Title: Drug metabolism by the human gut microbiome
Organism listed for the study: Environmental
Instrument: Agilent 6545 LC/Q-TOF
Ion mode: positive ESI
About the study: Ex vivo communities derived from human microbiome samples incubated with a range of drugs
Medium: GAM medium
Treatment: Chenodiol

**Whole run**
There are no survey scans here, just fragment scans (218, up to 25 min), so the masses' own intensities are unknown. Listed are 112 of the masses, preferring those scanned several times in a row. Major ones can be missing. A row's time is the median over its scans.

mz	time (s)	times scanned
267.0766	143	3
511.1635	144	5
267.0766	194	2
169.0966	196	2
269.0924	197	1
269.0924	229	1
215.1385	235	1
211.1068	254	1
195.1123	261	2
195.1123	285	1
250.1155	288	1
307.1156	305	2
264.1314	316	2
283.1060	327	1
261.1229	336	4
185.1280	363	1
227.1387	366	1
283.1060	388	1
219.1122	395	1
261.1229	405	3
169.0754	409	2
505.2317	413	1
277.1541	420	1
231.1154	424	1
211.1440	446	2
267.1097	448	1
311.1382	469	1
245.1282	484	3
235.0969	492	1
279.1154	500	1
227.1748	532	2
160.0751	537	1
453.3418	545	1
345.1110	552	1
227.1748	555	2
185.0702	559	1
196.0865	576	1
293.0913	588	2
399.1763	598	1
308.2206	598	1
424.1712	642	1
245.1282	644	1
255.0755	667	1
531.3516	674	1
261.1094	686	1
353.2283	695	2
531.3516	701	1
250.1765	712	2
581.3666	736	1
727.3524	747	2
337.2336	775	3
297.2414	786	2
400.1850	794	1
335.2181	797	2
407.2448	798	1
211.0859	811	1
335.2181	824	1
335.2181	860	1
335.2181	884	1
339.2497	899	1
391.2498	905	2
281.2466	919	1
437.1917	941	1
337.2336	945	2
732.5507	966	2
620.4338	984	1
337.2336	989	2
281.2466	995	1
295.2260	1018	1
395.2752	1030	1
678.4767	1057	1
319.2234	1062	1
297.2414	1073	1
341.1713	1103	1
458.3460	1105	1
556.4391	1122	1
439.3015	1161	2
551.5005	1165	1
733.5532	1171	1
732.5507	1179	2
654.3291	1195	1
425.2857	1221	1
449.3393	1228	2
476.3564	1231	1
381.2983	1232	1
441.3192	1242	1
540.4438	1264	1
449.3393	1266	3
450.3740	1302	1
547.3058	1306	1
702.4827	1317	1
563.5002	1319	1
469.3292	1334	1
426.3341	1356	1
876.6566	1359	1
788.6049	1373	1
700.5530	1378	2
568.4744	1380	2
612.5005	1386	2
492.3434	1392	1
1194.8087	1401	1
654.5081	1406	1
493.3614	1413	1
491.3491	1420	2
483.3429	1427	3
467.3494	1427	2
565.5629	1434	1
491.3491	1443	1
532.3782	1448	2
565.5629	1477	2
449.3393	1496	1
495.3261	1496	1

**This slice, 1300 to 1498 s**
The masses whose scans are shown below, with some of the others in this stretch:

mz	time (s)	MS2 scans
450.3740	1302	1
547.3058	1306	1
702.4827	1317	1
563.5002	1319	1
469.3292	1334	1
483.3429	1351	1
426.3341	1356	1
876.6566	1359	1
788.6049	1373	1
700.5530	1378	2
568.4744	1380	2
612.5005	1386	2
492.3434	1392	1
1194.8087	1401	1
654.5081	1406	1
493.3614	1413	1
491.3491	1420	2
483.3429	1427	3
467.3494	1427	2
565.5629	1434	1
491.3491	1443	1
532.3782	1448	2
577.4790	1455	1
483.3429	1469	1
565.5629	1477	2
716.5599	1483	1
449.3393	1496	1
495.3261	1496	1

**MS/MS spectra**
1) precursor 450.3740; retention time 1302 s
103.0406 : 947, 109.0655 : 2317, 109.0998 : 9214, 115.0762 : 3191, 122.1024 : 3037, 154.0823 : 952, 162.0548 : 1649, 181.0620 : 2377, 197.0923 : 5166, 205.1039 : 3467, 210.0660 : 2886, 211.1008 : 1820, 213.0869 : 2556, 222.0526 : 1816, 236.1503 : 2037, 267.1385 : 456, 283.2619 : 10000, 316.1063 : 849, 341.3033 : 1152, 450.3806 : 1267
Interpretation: Small ions: 115.0762 C6H11O2+, 109.0655 C7H9O+. No formula scored well. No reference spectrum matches.

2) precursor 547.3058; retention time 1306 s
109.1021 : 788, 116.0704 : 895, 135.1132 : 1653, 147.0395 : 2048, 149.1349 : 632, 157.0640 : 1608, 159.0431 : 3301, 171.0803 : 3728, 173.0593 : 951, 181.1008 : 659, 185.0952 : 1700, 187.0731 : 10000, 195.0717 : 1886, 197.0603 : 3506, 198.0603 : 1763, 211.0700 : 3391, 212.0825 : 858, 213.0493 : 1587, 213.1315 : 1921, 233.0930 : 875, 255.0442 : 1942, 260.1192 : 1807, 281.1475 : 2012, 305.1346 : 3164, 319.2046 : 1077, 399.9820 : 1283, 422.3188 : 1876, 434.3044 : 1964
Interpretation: Small ions: 116.0704 C5H10NO2+, 109.1021 C8H13+. No formula scored well. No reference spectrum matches.

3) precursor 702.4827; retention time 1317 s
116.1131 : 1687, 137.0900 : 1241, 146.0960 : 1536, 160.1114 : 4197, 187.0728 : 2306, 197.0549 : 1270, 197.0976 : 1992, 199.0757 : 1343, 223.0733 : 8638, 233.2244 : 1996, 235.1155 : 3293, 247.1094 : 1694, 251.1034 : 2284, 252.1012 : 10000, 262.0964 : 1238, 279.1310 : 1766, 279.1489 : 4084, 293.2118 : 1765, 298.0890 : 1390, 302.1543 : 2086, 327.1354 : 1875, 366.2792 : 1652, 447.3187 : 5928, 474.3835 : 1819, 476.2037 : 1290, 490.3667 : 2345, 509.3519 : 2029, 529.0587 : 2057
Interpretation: Small ions: 160.1114 C11H14N+, 146.0960 C10H12N+. No formula scored well. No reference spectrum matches.

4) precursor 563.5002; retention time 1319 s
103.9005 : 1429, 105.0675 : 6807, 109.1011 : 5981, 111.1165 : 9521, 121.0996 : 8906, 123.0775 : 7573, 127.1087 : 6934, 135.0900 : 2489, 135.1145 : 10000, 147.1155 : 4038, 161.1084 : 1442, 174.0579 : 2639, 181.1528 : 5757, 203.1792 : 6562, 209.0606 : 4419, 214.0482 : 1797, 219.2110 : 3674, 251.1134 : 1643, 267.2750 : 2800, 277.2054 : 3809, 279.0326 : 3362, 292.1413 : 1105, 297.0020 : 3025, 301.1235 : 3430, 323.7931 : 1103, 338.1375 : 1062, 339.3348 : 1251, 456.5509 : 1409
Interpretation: Small ions: 111.1165 C8H15+, 109.1011 C8H13+. No formula scored well. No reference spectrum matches.

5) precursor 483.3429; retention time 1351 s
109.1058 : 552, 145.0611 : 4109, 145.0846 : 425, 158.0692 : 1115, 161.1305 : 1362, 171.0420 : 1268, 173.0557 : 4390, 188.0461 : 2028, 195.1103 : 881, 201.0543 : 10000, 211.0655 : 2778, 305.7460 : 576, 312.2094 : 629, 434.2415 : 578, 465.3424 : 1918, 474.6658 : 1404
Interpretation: Ion formula probably C31H47O4+. This scan alone may not settle the call. Some main peaks are unassigned, so the spectrum may be mixed.

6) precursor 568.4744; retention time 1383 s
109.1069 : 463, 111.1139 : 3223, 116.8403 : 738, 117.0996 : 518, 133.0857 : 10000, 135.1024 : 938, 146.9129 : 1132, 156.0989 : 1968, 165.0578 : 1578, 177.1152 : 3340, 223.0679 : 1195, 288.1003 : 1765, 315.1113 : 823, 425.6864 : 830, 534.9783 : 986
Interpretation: Ion formula probably C30H66NO8+. This scan alone may not settle the call.
Peak assignments:
- 135.1024: C6H15O3+

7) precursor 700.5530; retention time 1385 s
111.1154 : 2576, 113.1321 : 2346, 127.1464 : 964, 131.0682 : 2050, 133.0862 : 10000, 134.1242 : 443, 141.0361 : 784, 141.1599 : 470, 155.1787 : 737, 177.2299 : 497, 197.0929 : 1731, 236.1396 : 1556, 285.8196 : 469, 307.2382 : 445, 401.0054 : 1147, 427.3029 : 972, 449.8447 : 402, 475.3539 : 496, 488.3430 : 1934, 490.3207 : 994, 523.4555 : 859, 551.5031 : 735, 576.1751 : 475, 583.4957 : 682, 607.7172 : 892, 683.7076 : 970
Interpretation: Small ions: 155.1787 C11H23+, 127.1464 C9H19+, 113.1321 C8H17+, 111.1154 C8H15+. No formula scored well. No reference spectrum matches.

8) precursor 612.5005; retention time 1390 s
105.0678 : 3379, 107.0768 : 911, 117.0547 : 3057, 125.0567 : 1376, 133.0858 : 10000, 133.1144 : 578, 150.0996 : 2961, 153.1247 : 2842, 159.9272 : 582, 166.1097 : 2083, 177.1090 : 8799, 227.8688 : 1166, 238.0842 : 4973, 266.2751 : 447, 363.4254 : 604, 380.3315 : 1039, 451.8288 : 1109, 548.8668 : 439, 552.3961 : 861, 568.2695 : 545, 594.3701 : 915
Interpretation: Ion formula probably C32H70NO9+. This scan alone may not settle the call. Some main peaks are unassigned, so the spectrum may be mixed.

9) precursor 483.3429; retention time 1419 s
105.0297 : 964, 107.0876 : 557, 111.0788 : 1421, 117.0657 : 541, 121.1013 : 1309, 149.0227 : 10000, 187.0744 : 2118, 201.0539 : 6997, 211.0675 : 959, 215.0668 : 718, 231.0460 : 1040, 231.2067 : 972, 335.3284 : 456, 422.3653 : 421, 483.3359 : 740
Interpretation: Ion formula probably C31H47O4+. This scan alone may not settle the call.
Peak assignments:
- 111.0788: C7H11O+
- 121.1013: C9H13+
- 149.0227: C8H5O3+
- 187.0744: C12H11O2+
- 201.0539: C12H9O3+
- 335.3284: C23H43O+

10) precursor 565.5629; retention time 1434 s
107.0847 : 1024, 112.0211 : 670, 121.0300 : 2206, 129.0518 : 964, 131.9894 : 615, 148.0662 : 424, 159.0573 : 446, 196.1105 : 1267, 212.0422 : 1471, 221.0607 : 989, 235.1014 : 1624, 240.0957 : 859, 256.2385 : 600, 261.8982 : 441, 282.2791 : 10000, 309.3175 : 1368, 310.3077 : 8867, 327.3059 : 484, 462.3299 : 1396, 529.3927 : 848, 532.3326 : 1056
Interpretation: Ranked ion formulas (unconfirmed): C36H73N2O2+ 0.11. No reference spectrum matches.

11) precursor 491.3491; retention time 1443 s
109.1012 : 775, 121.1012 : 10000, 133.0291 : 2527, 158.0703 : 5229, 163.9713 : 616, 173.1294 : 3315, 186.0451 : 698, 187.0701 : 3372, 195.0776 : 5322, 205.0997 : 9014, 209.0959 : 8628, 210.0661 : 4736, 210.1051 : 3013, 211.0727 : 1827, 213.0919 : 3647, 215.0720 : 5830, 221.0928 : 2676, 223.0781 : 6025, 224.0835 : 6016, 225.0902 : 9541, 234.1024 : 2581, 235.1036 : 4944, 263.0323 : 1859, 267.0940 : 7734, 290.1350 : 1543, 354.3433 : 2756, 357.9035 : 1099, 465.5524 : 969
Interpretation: Small ions: 121.1012 C9H13+, 109.1012 C8H13+. No formula scored well. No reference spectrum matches.

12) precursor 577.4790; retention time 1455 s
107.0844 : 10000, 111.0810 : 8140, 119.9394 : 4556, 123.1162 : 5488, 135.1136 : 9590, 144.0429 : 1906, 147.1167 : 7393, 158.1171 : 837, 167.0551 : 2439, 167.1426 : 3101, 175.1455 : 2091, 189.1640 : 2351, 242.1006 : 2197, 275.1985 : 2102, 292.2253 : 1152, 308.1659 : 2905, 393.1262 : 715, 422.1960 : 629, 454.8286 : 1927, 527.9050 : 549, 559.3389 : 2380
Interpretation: Small ions: 147.1167 C11H15+, 123.1162 C9H15+, 111.0810 C7H11O+. Ranked ion formulas (unconfirmed): C31H65N2O7+ 0.28. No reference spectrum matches.

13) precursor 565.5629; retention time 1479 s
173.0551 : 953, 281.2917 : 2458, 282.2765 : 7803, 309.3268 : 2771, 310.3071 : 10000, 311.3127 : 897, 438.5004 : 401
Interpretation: Likely N-[2-(hexadecanoylamino)ethyl]octadecanamide, CCCCCCCCCCCCCCCCCC(=O)NCCNC(=O)CCCCCCCCCCCCCCC or a close isomer (C36H72N2O2, [M+H]+).
Peak assignments:
- 281.2917: C18H37N2+
- 282.2765: C18H36NO+
- 309.3268: C20H41N2+
- 310.3071: C20H40NO+
- 438.5004: C30H64N+

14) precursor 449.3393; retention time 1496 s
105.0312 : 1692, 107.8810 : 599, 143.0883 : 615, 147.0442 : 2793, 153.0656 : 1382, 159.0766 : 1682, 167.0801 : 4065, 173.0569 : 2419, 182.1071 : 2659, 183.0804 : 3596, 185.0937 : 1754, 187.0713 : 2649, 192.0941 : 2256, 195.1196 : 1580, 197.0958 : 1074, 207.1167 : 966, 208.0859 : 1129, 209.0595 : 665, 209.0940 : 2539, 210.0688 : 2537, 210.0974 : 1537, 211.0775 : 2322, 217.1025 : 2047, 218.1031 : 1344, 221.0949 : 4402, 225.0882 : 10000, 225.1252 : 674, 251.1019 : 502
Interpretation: C31H45O2+; most likely C31H44O2 as [M+H]+. No structure assigned. This scan alone may not settle the call.
Peak assignments:
- 147.0442: C9H7O2+
- 183.0804: C13H11O+
- 197.0958: C14H13O+
- 207.1167: C16H15+
- 209.0595: C14H9O2+
- 209.0940: C15H13O+
- 221.0949: C16H13O+
- 225.0882: C15H13O2+
- 225.1252: C16H17O+
Chance of each structure:
- 22% CC(=CCC1=C(C)C(=O)c2ccccc2C1=O)CCC=C(C)CCCC(C)CCCC(C)C as [M+H]+
- 7% Phytonadione epoxide, (E,2S,3R)-, CC(=CCC12OC1(C)C(=O)c1ccccc1C2=O)CCCC(C)CCCC(C)CCCC(C)C as [M+H-H2O]+
- 71% not listed

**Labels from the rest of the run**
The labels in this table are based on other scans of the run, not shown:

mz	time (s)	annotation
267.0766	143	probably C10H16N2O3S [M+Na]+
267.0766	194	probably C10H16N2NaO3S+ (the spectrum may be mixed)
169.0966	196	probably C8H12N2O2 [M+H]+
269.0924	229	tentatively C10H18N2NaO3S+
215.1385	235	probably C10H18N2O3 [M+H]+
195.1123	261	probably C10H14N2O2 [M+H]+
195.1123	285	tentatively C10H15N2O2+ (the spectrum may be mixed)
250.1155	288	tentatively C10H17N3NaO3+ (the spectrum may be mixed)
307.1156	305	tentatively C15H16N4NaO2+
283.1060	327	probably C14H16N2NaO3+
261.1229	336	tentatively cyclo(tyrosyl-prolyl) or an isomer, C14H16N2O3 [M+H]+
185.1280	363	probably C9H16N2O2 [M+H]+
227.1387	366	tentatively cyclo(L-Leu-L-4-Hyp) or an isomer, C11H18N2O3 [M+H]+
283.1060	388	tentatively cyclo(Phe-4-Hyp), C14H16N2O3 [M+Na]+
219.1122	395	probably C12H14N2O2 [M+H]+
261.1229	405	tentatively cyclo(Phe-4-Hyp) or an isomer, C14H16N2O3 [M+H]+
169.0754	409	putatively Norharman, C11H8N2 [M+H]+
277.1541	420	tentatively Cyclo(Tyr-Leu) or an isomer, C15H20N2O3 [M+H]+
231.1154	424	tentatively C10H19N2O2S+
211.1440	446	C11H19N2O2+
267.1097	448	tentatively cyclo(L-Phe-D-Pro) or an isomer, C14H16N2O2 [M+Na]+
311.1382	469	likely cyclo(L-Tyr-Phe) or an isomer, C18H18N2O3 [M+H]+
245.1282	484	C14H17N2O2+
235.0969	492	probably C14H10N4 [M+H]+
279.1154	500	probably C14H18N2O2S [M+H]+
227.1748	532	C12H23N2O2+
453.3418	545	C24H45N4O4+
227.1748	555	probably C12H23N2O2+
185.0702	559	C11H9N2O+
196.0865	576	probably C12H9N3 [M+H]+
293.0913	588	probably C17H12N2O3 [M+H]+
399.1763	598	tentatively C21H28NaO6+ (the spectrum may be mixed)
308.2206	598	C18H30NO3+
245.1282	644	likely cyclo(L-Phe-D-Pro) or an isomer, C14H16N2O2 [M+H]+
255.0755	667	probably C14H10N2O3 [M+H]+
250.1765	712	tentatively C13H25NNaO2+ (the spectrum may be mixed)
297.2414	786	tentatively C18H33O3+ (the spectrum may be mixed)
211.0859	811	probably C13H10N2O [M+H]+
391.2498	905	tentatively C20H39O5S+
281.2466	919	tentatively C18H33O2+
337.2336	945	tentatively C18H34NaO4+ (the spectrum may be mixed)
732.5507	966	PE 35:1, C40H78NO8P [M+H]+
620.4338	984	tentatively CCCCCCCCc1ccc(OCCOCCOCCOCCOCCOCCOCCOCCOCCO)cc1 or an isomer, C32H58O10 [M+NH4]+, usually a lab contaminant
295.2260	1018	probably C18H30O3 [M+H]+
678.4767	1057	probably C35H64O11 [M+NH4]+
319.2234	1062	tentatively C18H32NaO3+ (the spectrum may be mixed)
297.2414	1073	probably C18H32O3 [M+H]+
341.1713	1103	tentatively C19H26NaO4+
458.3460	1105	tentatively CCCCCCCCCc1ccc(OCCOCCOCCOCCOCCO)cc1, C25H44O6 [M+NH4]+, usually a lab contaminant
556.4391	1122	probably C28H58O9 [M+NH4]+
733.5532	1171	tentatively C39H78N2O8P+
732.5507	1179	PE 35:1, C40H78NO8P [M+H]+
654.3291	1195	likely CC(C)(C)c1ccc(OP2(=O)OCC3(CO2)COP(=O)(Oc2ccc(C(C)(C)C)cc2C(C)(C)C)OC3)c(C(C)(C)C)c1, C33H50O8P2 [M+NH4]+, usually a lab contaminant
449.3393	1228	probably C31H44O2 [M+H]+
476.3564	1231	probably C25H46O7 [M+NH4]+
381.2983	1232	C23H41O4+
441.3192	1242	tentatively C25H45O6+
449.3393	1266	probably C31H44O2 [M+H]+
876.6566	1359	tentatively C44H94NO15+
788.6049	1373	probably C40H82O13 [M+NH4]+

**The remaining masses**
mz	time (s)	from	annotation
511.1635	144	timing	probably [2M+Na]+ of the molecule that gives 267.0766 (C10H16N2O3S)
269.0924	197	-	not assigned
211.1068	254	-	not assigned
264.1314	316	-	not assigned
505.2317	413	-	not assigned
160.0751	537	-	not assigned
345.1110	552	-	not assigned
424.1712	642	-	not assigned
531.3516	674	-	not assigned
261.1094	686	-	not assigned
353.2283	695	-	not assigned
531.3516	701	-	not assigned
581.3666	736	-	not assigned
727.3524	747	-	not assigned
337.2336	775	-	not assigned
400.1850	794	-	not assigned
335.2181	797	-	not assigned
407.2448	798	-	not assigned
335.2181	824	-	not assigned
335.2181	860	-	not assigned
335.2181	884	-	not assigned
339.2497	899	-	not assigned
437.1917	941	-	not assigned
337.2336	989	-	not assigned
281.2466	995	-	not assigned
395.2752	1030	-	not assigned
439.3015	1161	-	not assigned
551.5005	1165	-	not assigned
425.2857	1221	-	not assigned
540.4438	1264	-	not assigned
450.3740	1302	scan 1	not assigned
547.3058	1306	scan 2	not assigned
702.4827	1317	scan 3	not assigned
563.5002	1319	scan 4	not assigned
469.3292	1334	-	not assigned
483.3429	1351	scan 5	tentatively C31H47O4+ (the spectrum may be mixed)
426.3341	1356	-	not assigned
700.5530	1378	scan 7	not assigned
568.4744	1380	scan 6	tentatively C30H66NO8+
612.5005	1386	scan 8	tentatively C32H70NO9+ (the spectrum may be mixed)
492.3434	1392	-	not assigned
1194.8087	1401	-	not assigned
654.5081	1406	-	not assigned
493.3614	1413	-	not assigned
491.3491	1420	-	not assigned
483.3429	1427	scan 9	tentatively C31H47O4+
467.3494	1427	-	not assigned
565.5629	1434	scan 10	not assigned
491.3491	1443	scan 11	not assigned
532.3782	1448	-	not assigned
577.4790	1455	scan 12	not assigned
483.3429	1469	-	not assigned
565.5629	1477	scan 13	likely N-[2-(hexadecanoylamino)ethyl]octadecanamide or an isomer, C36H72N2O2 [M+H]+, usually a lab contaminant
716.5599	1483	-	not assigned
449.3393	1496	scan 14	probably C31H44O2 [M+H]+
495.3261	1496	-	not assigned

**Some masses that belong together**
- At 143 s, 2 masses probably come from one molecule, C10H16N2O3S: 267.0766 [M+Na]+ and 511.1635 [2M+Na]+.